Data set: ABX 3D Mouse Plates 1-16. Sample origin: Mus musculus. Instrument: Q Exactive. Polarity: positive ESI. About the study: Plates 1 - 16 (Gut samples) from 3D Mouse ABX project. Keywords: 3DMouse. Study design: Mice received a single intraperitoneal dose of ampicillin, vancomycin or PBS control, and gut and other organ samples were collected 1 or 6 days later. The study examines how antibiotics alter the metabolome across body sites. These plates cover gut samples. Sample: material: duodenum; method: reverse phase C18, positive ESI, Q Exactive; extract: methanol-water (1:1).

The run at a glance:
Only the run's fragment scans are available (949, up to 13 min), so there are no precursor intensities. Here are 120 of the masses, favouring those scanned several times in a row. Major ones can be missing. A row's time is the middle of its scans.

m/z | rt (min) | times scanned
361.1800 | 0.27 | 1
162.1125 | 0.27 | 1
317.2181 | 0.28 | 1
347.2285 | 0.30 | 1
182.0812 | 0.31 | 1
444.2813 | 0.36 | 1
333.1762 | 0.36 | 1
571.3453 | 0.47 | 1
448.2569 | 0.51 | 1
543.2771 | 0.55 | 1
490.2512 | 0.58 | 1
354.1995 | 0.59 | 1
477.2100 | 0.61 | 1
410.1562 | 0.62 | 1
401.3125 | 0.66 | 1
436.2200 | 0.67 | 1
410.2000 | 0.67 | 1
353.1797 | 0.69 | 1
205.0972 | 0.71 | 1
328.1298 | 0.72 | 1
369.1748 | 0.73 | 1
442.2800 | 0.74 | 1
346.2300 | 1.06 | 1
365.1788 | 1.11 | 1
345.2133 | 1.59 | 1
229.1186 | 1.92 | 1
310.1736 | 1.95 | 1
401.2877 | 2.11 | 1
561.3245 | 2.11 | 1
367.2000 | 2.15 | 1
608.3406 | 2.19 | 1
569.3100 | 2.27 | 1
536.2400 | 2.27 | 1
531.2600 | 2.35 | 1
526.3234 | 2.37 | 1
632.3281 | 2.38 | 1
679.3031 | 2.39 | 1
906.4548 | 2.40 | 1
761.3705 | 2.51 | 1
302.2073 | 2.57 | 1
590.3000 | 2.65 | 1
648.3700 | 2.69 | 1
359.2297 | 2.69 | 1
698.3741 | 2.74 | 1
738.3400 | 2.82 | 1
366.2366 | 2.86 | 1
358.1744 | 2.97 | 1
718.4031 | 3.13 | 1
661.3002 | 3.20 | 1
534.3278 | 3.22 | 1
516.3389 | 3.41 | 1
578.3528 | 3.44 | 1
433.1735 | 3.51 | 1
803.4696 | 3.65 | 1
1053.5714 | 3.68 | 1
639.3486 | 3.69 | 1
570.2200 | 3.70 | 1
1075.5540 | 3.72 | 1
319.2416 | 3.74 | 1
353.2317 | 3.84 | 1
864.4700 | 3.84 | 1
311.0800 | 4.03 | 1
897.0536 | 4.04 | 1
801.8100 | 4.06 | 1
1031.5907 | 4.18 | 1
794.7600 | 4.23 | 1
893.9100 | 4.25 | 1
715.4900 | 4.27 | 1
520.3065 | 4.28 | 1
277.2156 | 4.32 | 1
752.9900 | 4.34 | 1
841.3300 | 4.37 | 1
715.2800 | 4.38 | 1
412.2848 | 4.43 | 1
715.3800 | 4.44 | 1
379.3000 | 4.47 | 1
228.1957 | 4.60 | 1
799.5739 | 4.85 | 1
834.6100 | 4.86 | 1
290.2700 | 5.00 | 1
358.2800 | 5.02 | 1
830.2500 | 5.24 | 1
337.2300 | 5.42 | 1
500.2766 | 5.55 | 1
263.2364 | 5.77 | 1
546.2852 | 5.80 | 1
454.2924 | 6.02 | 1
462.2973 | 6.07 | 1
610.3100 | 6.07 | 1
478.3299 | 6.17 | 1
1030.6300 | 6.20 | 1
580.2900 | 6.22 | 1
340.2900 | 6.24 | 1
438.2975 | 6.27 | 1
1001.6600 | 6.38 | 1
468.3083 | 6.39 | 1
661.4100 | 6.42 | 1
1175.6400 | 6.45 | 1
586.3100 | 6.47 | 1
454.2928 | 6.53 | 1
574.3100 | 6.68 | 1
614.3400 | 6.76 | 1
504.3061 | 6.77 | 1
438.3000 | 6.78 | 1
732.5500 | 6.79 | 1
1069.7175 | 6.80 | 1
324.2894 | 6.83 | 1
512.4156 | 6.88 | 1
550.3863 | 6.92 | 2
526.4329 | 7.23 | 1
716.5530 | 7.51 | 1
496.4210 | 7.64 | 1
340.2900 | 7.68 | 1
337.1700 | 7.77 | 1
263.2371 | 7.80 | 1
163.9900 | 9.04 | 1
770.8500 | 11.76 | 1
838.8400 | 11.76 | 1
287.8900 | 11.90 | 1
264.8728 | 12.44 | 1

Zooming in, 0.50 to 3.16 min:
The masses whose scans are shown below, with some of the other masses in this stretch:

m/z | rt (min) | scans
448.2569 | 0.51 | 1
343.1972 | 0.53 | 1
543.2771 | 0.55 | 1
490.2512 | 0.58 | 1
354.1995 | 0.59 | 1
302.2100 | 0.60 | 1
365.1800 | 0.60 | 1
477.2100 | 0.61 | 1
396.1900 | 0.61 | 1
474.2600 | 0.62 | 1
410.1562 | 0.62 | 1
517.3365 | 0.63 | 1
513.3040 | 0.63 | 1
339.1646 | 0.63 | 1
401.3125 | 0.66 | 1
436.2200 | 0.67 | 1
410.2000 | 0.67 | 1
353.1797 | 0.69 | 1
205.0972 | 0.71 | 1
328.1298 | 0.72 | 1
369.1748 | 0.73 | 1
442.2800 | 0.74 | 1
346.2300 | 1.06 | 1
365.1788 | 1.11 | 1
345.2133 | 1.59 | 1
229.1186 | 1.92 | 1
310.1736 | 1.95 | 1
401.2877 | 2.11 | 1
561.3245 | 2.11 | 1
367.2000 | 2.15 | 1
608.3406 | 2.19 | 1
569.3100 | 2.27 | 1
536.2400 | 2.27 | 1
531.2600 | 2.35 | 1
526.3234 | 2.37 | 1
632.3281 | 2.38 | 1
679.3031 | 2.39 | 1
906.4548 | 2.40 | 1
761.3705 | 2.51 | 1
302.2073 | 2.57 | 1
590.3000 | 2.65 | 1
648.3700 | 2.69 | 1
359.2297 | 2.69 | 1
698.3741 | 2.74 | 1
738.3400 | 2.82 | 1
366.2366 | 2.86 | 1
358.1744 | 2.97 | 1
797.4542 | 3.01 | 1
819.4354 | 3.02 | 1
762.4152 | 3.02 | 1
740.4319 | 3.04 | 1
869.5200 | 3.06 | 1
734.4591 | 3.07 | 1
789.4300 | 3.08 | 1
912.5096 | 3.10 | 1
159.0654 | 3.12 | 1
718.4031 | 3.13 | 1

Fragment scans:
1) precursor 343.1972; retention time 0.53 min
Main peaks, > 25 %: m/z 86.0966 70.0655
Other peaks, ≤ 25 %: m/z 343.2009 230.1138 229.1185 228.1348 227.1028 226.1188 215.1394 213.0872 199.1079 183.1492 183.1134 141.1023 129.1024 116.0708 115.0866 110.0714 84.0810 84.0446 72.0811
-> Tentatively Leu-Asn-Pro, CC(C)CC(N)C(=O)NC(CC(N)=O)C(=O)N1CCCC1C(=O)O or a related isomer (C15H26N4O5, [M+H]+). (p = 0.52).
Fragment ions:
  70.0655: C4H8N+
  72.0811: C4H10N+
  84.0446: C4H6NO+
  84.0810: C5H10N+
  86.0966: C5H12N+
  110.0714: C5H8N3+
  115.0866: C5H11N2O+
  116.0708: C5H10NO2+
  141.1023: C7H13N2O+
  183.1134: C9H15N2O2+
  183.1492: C10H19N2O+
  199.1079: C9H15N2O3+
  213.0872: C9H13N2O4+
  215.1394: C10H19N2O3+
  226.1188: C10H16N3O3+
  227.1028: C10H15N2O4+
  228.1348: C10H18N3O3+
  229.1185: C10H17N2O4+
  230.1138: C9H16N3O4+
  343.2009: C15H27N4O5+ precursor
Possible structures for C15H26N4O5 [M+H]+ (probability):
  Leu-Asn-Pro, CC(C)CC(N)C(=O)NC(CC(N)=O)C(=O)N1CCCC1C(=O)O: 0.38
  Ile-Asn-Pro, CCC(C)C(N)C(=O)NC(CC(N)=O)C(=O)N1CCCC1C(=O)O: 0.07
  other: 0.55

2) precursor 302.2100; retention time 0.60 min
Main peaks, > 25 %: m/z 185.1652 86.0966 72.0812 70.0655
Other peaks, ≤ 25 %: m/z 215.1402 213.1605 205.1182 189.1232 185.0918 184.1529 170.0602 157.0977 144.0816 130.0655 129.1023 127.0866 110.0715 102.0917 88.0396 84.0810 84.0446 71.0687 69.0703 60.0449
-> By mass alone: 110.0715 C5H8N3+, 102.0917 C5H12NO+, 86.0966 C5H12N+, 84.0810 C5H10N+, 84.0446 C4H6NO+, 72.0812 C4H10N+, 70.0655 C4H8N+.

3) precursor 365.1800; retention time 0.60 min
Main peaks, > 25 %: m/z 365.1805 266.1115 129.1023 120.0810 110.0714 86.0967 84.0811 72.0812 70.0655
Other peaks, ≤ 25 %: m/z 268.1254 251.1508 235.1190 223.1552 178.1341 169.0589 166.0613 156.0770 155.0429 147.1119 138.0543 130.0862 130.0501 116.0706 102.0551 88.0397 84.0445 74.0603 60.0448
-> Elutes with scan 1, and together they fit one molecule, C15H26N4O5, as [M+H]+ there and [M+Na]+ here. So this ion is probably C15H26N4NaO5+.
Fragment ions:
  60.0448: C2H6NO+
  70.0655: C4H8N+
  72.0812: C4H10N+
  74.0603: C3H8NO+
  84.0445: C4H6NO+
  84.0811: C5H10N+
  86.0967: C5H12N+
  88.0397: C3H6NO2+
  102.0551: C4H8NO2+
  110.0714: C5H8N3+
  116.0706: C5H10NO2+
  120.0810: C8H10N+
  130.0501: C5H8NO3+
  130.0862: C6H12NO2+
  138.0543: C7H8NO2+
  155.0429: C4H8N2NaO3+
  156.0770: C6H10N3O2+
  166.0613: C7H8N3O2+
  169.0589: C5H10N2NaO3+
  178.1341: C10H16N3+
  235.1190: C11H15N4O2+
  251.1508: C12H19N4O2+
  266.1115: C10H17N3NaO4+ (C5H9NO lost)
  365.1805: C15H26N4NaO5+ precursor

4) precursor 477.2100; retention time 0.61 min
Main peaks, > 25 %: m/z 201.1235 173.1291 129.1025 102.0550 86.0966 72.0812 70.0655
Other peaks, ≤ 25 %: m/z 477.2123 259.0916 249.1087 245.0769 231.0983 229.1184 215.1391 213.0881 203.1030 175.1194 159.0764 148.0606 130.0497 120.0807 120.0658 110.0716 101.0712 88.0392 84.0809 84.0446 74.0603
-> By mass alone: 173.1291 C8H17N2O2+, 159.0764 C6H11N2O3+, 148.0606 C5H10NO4+, 130.0497 C5H8NO3+, 120.0807 C8H10N+, 120.0658 C4H10NO3+, 110.0716 C5H8N3+, 102.0550 C4H8NO2+, 101.0712 C4H9N2O+, 88.0392 C3H6NO2+, 86.0966 C5H12N+, 84.0809 C5H10N+, 84.0446 C4H6NO+, 74.0603 C3H8NO+, 72.0812 C4H10N+, 70.0655 C4H8N+.

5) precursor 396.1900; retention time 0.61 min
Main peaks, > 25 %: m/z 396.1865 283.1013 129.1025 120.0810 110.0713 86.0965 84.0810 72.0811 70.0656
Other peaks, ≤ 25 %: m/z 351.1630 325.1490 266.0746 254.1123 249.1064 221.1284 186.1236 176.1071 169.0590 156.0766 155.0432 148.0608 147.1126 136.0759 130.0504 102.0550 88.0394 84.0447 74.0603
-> By mass alone: 156.0766 C6H10N3O2+, 148.0608 C5H10NO4+, 147.1126 C6H15N2O2+, 136.0759 C8H10NO+, 130.0504 C5H8NO3+, 120.0810 C8H10N+, 110.0713 C5H8N3+, 102.0550 C4H8NO2+, 88.0394 C3H6NO2+, 86.0965 C5H12N+, 84.0810 C5H10N+, 84.0447 C4H6NO+, 74.0603 C3H8NO+, 72.0811 C4H10N+, 70.0656 C4H8N+.

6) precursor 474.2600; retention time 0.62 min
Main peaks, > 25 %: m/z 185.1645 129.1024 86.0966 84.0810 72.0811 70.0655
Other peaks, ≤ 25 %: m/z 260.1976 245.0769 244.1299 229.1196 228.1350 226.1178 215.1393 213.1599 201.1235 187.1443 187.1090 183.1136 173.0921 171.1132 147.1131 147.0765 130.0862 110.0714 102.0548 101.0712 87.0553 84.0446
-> By mass alone: 173.0921 C7H13N2O3+, 147.1131 C6H15N2O2+, 147.0765 C5H11N2O3+, 130.0862 C6H12NO2+, 110.0714 C5H8N3+, 102.0548 C4H8NO2+, 101.0712 C4H9N2O+, 86.0966 C5H12N+, 84.0810 C5H10N+, 84.0446 C4H6NO+, 72.0811 C4H10N+, 70.0655 C4H8N+. Tentative formulas, best first: C25H36N3O6+, score 0.50.

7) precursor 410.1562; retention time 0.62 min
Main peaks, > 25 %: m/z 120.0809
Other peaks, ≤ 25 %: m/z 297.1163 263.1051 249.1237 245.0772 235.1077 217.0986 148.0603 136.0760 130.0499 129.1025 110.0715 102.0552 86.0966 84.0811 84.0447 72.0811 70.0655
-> Tentatively Phe-Asp-Glu, NC(Cc1ccccc1)C(=O)NC(CC(=O)O)C(=O)NC(CCC(=O)O)C(=O)O or a related isomer (C18H23N3O8, [M+H]+). (p = 0.52).
Fragment ions:
  70.0655: C4H8N+
  72.0811: C4H10N+
  84.0447: C4H6NO+
  84.0811: C5H10N+
  86.0966: C5H12N+
  102.0552: C4H8NO2+
  110.0715: C5H8N3+
  120.0809: C8H10N+
  130.0499: C5H8NO3+
  136.0760: C8H10NO+
  148.0603: C5H10NO4+
  235.1077: C12H15N2O3+
  245.0772: C9H13N2O6+
  249.1237: C13H17N2O3+
Possible structures for C18H23N3O8 [M+H]+ (probability):
  Phe-Asp-Glu, NC(Cc1ccccc1)C(=O)NC(CC(=O)O)C(=O)NC(CCC(=O)O)C(=O)O: 0.15
  other: 0.85

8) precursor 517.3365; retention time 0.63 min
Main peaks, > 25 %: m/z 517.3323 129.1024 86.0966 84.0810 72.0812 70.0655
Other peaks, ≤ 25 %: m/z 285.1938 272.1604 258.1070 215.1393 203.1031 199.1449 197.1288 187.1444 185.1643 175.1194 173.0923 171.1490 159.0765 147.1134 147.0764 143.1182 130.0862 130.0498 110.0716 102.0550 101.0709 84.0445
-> C23H45N6O7+; most likely C23H44N6O7 as [M+H]+. No structure assigned. A better scan would help confirm this. (p = 0.75).
Fragment ions:
  70.0655: C4H8N+
  72.0812: C4H10N+
  84.0445: C4H6NO+
  84.0810: C5H10N+
  86.0966: C5H12N+
  101.0709: C4H9N2O+
  102.0550: C4H8NO2+
  110.0716: C5H8N3+
  130.0498: C5H8NO3+
  130.0862: C6H12NO2+
  143.1182: C7H15N2O+
  147.0764: C5H11N2O3+
  147.1134: C6H15N2O2+
  159.0765: C6H11N2O3+
  171.1490: C9H19N2O+
  173.0923: C7H13N2O3+
  175.1194: C6H15N4O2+
  185.1643: C10H21N2O+
  187.1444: C9H19N2O2+
  197.1288: C10H17N2O2+
  199.1449: C10H19N2O2+
  203.1031: C8H15N2O4+
  215.1393: C10H19N2O3+
  272.1604: C12H22N3O4+
  517.3323: C23H45N6O7+ precursor

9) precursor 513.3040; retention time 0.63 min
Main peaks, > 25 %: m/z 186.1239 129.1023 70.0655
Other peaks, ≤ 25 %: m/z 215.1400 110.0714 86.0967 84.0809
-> Ion formula probably C23H41N6O7+. Another ion of the same compound would help confirm this. (p = 0.65).
Fragment ions:
  70.0655: C4H8N+
  84.0809: C5H10N+
  86.0967: C5H12N+
  110.0714: C5H8N3+
  186.1239: C8H16N3O2+
  215.1400: C10H19N2O3+

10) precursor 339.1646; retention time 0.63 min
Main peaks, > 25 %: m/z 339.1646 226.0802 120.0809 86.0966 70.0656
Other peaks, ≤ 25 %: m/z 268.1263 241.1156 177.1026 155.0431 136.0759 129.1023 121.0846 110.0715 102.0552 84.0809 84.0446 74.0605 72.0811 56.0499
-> Ion formula probably C13H24N4NaO5+. (p = 0.53).
Fragment ions:
  56.0499: C3H6N+
  70.0656: C4H8N+
  72.0811: C4H10N+
  74.0605: C3H8NO+
  84.0446: C4H6NO+
  84.0809: C5H10N+
  86.0966: C5H12N+
  102.0552: C4H8NO2+
  110.0715: C5H8N3+
  120.0809: C8H10N+
  136.0759: C8H10NO+
  155.0431: C4H8N2NaO3+
  177.1026: C10H13N2O+
  226.0802: C7H13N3NaO4+
  241.1156: C9H18N2NaO4+ (C4H6N2O lost)
  268.1263: C10H19N3NaO4+ (C3H5NO lost)
  339.1646: C13H24N4NaO5+ precursor

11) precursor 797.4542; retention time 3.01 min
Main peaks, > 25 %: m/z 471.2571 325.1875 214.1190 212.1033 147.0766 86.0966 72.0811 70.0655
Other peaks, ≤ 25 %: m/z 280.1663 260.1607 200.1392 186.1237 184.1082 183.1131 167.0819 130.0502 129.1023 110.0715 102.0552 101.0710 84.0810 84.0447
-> C35H61N10O11+; most likely C35H60N10O11 as [M+H]+. No structure assigned. (p = 0.77). Likely class: Polypeptides.
Fragment ions:
  70.0655: C4H8N+
  72.0811: C4H10N+
  84.0447: C4H6NO+
  84.0810: C5H10N+
  86.0966: C5H12N+
  101.0710: C4H9N2O+
  102.0552: C4H8NO2+
  110.0715: C5H8N3+
  130.0502: C5H8NO3+
  147.0766: C5H11N2O3+
  167.0819: C8H11N2O2+
  183.1131: C9H15N2O2+
  184.1082: C8H14N3O2+
  186.1237: C8H16N3O2+
  200.1392: C9H18N3O2+
  212.1033: C9H14N3O3+
  214.1190: C9H16N3O3+
  260.1607: C11H22N3O4+
  280.1663: C14H22N3O3+

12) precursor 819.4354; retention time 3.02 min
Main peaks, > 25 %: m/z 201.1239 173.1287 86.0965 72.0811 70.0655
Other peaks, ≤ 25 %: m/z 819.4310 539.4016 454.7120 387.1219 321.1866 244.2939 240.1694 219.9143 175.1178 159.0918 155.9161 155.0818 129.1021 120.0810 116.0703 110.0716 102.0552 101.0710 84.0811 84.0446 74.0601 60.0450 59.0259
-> Appears at about the same time as scan 11, and the two masses fit one molecule, C35H60N10O11, as [M+H]+ there and [M+Na]+ here. That would make the ion C35H60N10NaO11+.
Fragment ions:
  60.0450: C2H6NO+
  70.0655: C4H8N+
  72.0811: C4H10N+
  74.0601: C3H8NO+
  84.0446: C4H6NO+
  84.0811: C5H10N+
  86.0965: C5H12N+
  101.0710: C4H9N2O+
  102.0552: C4H8NO2+
  110.0716: C5H8N3+
  116.0703: C5H10NO2+
  120.0810: C8H10N+
  155.0818: C7H11N2O2+
  159.0918: C10H11N2+
  173.1287: C8H17N2O2+
  201.1239: C9H17N2O3+
  819.4310: C35H60N10NaO11+ precursor

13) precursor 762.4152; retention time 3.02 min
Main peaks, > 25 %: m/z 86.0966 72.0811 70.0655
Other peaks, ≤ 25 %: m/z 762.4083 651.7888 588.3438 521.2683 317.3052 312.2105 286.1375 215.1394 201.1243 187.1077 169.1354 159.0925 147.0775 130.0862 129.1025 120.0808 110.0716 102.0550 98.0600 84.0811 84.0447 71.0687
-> By mass alone: 120.0808 C8H10N+, 110.0716 C5H8N3+, 102.0550 C4H8NO2+, 86.0966 C5H12N+, 84.0811 C5H10N+, 84.0447 C4H6NO+, 72.0811 C4H10N+, 70.0655 C4H8N+.

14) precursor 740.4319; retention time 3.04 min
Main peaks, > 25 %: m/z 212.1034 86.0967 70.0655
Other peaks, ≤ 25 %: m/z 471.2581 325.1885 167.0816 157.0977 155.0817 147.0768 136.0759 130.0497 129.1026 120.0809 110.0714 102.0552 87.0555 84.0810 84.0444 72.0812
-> By mass alone: 167.0816 C8H11N2O2+, 155.0817 C7H11N2O2+, 147.0768 C5H11N2O3+, 120.0809 C8H10N+, 110.0714 C5H8N3+, 87.0555 C3H7N2O+, 86.0967 C5H12N+, 84.0810 C5H10N+, 84.0444 C4H6NO+, 72.0812 C4H10N+, 70.0655 C4H8N+.

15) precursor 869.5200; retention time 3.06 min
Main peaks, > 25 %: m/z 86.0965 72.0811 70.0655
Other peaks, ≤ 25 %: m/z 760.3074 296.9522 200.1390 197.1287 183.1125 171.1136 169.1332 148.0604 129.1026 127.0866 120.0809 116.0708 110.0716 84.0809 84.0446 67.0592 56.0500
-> By mass alone: 171.1136 C8H15N2O2+, 127.0866 C6H11N2O+, 120.0809 C8H10N+, 116.0708 C5H10NO2+, 110.0716 C5H8N3+, 86.0965 C5H12N+, 84.0809 C5H10N+, 84.0446 C4H6NO+, 72.0811 C4H10N+, 70.0655 C4H8N+, 56.0500 C3H6N+.

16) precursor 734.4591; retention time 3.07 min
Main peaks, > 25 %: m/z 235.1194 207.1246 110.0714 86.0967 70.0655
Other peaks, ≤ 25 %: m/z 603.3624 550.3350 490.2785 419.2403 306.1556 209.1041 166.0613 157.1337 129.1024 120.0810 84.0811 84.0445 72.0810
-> C35H60N9O8+; most likely C35H59N9O8 as [M+H]+. No structure assigned. A better scan would help confirm this. (p = 0.73).
Fragment ions:
  70.0655: C4H8N+
  72.0810: C4H10N+
  84.0445: C4H6NO+
  84.0811: C5H10N+
  86.0967: C5H12N+
  110.0714: C5H8N3+
  120.0810: C8H10N+
  157.1337: C8H17N2O+
  166.0613: C7H8N3O2+
  207.1246: C10H15N4O+
  209.1041: C9H13N4O2+
  235.1194: C11H15N4O2+
  490.2785: C23H36N7O5+
  550.3350: C26H44N7O6+

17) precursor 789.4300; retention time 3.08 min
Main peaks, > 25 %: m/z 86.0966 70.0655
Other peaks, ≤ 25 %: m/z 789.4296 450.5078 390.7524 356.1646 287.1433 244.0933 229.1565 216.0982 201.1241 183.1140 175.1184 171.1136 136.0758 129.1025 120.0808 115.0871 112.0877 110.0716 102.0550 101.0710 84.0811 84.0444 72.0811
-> Ion formula probably C33H61N10O10S+. A better scan would help confirm this. (p = 0.69).
Fragment ions:
  70.0655: C4H8N+
  72.0811: C4H10N+
  84.0444: C4H6NO+
  84.0811: C5H10N+
  86.0966: C5H12N+
  101.0710: C4H9N2O+
  102.0550: C4H8NO2+
  110.0716: C5H8N3+
  112.0877: C5H10N3+
  115.0871: C5H11N2O+
  120.0808: C8H10N+
  136.0758: C8H10NO+
  171.1136: C8H15N2O2+
  175.1184: C6H15N4O2+
  201.1241: C9H17N2O3+
  789.4296: C33H61N10O10S+ precursor

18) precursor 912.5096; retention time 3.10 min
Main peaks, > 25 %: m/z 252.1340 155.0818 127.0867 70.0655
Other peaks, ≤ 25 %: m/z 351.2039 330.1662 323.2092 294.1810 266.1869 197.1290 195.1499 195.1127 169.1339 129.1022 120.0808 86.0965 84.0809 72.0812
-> By mass alone: 169.1339 C9H17N2O+, 155.0818 C7H11N2O2+, 127.0867 C6H11N2O+, 120.0808 C8H10N+, 86.0965 C5H12N+, 72.0812 C4H10N+, 70.0655 C4H8N+.

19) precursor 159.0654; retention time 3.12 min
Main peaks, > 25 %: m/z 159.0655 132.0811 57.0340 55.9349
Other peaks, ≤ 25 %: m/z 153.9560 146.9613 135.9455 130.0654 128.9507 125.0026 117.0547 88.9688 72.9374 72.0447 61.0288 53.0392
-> Ion formula probably C7H11O4+.

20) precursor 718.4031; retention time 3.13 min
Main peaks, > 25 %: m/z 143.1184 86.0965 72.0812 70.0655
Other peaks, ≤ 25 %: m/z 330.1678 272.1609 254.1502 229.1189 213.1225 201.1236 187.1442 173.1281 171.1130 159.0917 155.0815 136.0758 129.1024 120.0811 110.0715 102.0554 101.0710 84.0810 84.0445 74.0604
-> By mass alone: 171.1130 C8H15N2O2+, 159.0917 C10H11N2+, 143.1184 C7H15N2O+, 136.0758 C8H10NO+, 120.0811 C8H10N+, 110.0715 C5H8N3+, 102.0554 C4H8NO2+, 101.0710 C4H9N2O+, 86.0965 C5H12N+, 84.0810 C5H10N+, 84.0445 C4H6NO+, 74.0604 C3H8NO+, 72.0812 C4H10N+, 70.0655 C4H8N+.

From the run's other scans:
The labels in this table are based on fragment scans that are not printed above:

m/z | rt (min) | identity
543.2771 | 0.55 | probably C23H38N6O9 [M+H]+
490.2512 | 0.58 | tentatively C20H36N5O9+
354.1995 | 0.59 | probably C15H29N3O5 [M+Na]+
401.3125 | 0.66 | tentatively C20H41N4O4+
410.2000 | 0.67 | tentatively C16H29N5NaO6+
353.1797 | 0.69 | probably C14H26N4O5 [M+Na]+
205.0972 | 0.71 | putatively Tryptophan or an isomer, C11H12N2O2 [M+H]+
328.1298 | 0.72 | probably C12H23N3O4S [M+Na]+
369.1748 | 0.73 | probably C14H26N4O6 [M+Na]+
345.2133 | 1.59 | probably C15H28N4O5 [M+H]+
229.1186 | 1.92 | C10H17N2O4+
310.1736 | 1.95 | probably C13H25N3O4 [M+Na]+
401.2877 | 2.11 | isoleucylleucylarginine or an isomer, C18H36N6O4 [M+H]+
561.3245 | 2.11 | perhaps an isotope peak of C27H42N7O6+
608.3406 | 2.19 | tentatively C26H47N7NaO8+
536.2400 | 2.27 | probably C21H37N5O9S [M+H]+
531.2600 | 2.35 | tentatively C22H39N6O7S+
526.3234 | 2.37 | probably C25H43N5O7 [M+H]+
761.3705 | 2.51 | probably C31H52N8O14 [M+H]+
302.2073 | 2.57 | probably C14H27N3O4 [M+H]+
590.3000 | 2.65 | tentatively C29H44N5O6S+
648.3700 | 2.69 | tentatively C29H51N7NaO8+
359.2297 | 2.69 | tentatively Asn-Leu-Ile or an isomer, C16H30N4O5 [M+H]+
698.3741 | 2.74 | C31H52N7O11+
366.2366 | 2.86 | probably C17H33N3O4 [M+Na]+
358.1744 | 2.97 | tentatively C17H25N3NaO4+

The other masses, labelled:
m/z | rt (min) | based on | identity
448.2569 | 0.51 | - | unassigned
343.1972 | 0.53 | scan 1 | tentatively Leu-Asn-Pro or an isomer, C15H26N4O5 [M+H]+
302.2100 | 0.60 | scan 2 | unassigned
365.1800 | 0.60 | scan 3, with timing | probably [M+Na]+ of the molecule that gives 343.1972 (tentatively Leu-Asn-Pro or an isomer)
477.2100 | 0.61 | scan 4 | unassigned
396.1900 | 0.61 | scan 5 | unassigned
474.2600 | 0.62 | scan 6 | unassigned
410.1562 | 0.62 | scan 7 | tentatively Phe-Asp-Glu or an isomer, C18H23N3O8 [M+H]+
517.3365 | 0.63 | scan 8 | probably C23H44N6O7 [M+H]+
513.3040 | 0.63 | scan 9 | tentatively C23H41N6O7+
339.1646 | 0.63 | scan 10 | tentatively C13H24N4NaO5+
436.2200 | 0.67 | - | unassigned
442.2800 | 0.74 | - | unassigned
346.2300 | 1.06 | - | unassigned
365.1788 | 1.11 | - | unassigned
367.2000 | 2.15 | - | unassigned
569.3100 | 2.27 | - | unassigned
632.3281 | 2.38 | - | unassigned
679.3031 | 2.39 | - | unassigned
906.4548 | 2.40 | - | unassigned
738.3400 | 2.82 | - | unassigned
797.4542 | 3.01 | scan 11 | probably C35H60N10O11 [M+H]+
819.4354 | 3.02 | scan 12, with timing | probably [M+Na]+ of the molecule that gives 797.4542 (C35H60N10O11)
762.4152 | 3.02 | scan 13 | unassigned
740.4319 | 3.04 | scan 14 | unassigned
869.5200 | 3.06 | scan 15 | unassigned
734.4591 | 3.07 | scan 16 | probably C35H59N9O8 [M+H]+
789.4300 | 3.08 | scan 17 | tentatively C33H61N10O10S+
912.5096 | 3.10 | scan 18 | unassigned
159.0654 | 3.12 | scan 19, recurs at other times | tentatively C7H11O4+ (perhaps background, or a peak's tail)
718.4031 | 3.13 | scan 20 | unassigned

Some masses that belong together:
- At 0.53 min, 2 masses probably come from one molecule, tentatively Leu-Asn-Pro or an isomer (C15H26N4O5): 343.1972 [M+H]+ and 365.1800 [M+Na]+.
- At 3.01 min, 2 masses probably come from one molecule, C35H60N10O11: 797.4542 [M+H]+ and 819.4354 [M+Na]+.